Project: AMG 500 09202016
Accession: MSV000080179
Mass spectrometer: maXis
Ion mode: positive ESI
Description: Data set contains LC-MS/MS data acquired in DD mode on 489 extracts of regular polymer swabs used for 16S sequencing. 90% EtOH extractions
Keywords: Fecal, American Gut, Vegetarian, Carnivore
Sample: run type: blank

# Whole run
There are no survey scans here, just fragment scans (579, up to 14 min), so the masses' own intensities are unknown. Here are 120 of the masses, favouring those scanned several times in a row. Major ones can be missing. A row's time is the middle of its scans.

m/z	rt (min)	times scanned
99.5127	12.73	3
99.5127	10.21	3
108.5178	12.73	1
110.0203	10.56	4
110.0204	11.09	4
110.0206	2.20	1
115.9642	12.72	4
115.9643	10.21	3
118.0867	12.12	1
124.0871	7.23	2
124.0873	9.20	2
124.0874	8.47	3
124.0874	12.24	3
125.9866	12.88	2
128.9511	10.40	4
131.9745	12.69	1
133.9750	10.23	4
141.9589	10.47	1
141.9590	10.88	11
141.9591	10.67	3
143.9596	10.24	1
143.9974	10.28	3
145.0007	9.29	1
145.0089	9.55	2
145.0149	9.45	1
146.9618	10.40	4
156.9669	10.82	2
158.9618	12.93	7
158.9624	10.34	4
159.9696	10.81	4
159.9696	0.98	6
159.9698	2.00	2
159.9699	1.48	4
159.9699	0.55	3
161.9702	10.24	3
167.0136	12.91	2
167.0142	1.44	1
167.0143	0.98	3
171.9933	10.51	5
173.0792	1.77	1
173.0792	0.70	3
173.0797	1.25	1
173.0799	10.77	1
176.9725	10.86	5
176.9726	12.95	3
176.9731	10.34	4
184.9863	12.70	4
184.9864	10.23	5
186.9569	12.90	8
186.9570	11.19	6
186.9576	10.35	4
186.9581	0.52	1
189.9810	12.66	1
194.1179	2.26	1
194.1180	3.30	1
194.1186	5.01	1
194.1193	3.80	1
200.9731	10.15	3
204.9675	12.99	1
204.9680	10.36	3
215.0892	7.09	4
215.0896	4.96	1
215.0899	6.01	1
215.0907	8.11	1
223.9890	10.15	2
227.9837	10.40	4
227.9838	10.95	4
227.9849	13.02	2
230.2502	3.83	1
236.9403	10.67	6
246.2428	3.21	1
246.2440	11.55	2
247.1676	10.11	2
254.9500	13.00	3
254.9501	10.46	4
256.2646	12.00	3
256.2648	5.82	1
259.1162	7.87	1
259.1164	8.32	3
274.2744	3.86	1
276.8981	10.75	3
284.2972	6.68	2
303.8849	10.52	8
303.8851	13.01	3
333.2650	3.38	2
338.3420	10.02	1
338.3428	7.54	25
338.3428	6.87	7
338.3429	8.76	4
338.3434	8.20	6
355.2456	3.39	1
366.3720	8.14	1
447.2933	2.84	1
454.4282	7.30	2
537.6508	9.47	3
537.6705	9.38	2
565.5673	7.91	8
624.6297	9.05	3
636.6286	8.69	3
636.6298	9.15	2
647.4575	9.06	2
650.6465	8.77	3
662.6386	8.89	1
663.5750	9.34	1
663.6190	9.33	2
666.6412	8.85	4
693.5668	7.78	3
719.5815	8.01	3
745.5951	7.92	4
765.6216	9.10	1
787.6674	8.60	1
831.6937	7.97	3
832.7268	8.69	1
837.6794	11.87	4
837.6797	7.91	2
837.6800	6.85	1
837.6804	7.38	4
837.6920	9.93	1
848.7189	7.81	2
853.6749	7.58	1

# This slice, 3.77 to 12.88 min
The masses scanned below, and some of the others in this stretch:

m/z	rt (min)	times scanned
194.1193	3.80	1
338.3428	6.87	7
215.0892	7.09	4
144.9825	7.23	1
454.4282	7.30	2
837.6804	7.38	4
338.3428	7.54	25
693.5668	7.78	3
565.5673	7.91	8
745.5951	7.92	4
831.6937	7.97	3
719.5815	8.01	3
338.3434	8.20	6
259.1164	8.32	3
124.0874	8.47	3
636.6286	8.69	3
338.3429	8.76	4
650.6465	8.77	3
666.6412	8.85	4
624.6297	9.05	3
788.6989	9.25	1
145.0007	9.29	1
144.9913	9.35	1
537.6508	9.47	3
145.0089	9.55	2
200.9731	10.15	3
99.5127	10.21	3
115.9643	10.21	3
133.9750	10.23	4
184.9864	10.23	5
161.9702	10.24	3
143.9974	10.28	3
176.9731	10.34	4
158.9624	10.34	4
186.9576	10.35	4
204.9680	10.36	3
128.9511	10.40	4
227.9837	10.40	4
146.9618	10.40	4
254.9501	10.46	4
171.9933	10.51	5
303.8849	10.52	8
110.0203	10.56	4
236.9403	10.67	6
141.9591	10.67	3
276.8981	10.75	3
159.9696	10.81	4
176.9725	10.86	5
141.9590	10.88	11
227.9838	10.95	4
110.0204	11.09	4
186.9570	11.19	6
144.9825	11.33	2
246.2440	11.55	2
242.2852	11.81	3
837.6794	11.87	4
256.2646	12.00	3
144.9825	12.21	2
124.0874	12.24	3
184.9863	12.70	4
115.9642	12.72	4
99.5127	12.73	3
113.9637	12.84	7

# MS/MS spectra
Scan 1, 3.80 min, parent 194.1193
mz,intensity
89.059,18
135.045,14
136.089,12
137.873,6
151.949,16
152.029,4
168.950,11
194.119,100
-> Precursor loses C3H9N to 135.045.

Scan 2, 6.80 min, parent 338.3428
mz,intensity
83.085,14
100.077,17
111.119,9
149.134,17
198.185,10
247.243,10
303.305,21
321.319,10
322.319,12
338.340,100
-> Ion formula probably C22H44NO+. This scan alone may not settle the call.

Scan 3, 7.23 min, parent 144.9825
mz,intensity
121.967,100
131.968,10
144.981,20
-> Ion formula probably C5H2N2NaS+. This scan alone may not settle the call. Some main peaks are unassigned, so the spectrum may be mixed.

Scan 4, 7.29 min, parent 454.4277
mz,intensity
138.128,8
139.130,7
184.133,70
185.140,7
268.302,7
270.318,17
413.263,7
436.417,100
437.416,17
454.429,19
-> Ion formula probably C28H56NO3+. This scan alone may not settle the call. Estimated probability 0.88.
Fragment ions:
454.429 C28H56NO3+ (precursor)
436.417 C28H54NO2+ (H2O lost)
184.133 C10H18NO2+
138.128 C9H16N+

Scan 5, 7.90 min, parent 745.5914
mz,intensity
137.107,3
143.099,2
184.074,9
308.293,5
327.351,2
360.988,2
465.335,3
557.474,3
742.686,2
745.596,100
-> Not annotated.

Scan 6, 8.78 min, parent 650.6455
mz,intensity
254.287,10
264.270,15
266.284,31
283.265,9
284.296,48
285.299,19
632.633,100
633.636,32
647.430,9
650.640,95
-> Ion C42H84NO3+, likely [M+H]+ of C42H83NO3; structure open. This scan alone may not settle the call. Estimated probability 0.78.
Fragment ions:
650.640 C42H84NO3+ (precursor)
632.633 C42H82NO2+ (H2O lost)
284.296 C18H38NO+
266.284 C18H36N+

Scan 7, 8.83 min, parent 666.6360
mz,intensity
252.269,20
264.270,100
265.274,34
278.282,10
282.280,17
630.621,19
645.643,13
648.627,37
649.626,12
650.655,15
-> Ion formula C42H84NO4+; adduct and structure open.

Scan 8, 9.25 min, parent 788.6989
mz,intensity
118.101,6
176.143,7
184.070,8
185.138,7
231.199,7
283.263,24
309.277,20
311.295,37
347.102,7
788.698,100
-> Not annotated.

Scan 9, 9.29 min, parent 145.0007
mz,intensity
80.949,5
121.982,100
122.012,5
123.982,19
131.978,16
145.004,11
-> Reads as inorganic or metal-containing ion. Estimated probability 0.80.

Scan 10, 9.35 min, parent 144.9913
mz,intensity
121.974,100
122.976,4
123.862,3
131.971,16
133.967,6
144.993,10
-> Reads as inorganic or metal-containing ion. Estimated probability 0.80.

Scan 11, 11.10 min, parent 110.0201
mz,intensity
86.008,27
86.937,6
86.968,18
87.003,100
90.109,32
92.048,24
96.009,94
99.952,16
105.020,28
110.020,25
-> Reads as inorganic or metal-containing ion. This scan alone may not settle the call. Estimated probability 0.90.

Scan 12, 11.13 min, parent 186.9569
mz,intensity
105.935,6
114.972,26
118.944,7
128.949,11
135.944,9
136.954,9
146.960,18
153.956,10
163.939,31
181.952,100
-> Reads as inorganic or metal-containing ion. Estimated probability 0.80.

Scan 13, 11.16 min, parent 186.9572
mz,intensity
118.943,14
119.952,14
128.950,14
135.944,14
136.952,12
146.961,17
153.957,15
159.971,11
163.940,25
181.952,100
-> Reads as inorganic or metal-containing ion. Estimated probability 0.80.

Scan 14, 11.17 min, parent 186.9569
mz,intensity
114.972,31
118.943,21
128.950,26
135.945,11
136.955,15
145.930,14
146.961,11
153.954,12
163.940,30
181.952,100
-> Reads as inorganic or metal-containing ion. Estimated probability 0.80.

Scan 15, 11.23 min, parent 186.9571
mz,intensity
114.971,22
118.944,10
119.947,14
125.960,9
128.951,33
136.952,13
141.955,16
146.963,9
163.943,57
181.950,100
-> Reads as inorganic or metal-containing ion. Estimated probability 0.80.

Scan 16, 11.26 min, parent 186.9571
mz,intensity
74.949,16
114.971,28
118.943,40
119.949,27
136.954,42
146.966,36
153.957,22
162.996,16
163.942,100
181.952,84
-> Reads as inorganic or metal-containing ion. Estimated probability 0.80.

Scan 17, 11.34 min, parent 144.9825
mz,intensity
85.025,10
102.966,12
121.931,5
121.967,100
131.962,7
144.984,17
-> Ion formula probably C5H2N2NaS+. Some main peaks are unassigned, so the spectrum may be mixed.

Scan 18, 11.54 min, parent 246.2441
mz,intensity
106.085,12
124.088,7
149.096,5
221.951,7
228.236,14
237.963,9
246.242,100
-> Ion formula probably C14H32NO2+. This scan alone may not settle the call.

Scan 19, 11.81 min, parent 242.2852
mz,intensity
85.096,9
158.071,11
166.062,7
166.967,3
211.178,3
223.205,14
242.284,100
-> Ion formula C16H36N+; adduct and structure open. This scan alone may not settle the call.

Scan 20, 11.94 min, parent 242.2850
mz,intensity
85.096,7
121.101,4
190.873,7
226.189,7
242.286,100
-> Ion formula probably C16H36N+.

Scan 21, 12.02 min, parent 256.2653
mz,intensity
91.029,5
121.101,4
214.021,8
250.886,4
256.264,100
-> Ion formula probably C16H34NO+. This scan alone may not settle the call.

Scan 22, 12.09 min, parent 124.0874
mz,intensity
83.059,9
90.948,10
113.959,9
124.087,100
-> Ion formula probably C6H10N3+. This scan alone may not settle the call.

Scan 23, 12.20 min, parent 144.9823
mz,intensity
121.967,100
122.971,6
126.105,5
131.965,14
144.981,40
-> Reads as inorganic or metal-containing ion. Estimated probability 0.80.

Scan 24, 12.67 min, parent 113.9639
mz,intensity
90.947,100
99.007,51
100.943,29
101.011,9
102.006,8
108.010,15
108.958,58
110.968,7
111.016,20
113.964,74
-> Reads as inorganic or metal-containing ion. Estimated probability 0.80.

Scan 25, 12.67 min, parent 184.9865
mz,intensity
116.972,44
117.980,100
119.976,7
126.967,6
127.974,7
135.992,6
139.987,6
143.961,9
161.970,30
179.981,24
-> Reads as inorganic or metal-containing ion. Estimated probability 0.80.

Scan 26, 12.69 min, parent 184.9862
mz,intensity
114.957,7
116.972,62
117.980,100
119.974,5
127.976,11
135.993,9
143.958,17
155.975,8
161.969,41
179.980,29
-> Reads as inorganic or metal-containing ion. Estimated probability 0.80.

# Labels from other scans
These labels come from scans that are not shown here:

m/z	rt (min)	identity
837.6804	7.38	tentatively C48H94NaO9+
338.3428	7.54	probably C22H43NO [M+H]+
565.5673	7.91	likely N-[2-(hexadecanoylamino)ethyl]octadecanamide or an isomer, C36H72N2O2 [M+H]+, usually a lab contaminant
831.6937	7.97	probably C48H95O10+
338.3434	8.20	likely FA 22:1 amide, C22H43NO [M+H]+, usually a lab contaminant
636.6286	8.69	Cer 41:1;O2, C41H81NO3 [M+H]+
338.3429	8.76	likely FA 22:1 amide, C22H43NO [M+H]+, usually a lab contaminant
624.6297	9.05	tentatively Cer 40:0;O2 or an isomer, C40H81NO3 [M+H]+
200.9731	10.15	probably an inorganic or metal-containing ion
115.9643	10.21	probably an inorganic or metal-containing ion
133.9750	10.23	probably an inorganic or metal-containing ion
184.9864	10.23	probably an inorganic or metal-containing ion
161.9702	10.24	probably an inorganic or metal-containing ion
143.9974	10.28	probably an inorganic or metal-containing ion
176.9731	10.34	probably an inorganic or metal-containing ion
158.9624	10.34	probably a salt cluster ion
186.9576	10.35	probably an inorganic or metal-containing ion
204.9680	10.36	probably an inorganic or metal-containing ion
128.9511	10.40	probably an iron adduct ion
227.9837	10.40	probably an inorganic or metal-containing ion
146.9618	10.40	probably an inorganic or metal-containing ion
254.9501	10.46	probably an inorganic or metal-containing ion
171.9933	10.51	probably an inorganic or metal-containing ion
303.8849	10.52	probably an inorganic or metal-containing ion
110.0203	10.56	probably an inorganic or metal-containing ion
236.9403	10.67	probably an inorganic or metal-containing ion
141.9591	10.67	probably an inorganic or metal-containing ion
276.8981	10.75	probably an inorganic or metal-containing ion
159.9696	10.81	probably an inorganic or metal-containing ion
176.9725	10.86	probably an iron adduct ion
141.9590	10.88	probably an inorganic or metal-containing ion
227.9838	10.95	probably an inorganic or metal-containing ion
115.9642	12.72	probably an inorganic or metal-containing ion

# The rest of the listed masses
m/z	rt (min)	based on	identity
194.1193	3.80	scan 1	unknown
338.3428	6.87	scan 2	tentatively C22H44NO+
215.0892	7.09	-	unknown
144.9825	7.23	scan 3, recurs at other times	tentatively C5H2N2NaS+ (the spectrum may be mixed) (perhaps background, or a peak's tail)
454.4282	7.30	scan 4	tentatively C28H56NO3+
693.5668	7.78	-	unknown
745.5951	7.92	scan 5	unknown
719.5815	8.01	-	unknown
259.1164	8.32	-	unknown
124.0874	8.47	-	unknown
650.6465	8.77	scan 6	probably C42H83NO3 [M+H]+
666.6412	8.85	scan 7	probably C42H84NO4+
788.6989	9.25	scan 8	unknown
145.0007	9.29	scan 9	probably an inorganic or metal-containing ion
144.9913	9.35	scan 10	probably an inorganic or metal-containing ion
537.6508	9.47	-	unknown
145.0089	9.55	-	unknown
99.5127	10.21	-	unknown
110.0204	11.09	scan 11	probably an inorganic or metal-containing ion
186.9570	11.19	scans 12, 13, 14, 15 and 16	probably an inorganic or metal-containing ion
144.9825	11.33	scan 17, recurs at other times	tentatively C5H2N2NaS+ (the spectrum may be mixed) (perhaps background, or a peak's tail)
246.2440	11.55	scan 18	tentatively C14H32NO2+
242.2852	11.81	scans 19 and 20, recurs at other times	probably C16H36N+ (perhaps background, or a peak's tail)
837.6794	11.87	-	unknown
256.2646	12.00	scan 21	tentatively C16H34NO+
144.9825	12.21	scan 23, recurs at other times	probably an inorganic or metal-containing ion (perhaps background, or a peak's tail)
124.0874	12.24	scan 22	tentatively C6H10N3+
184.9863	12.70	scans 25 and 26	probably an inorganic or metal-containing ion
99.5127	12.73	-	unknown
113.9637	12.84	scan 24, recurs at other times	probably an inorganic or metal-containing ion (perhaps background, or a peak's tail)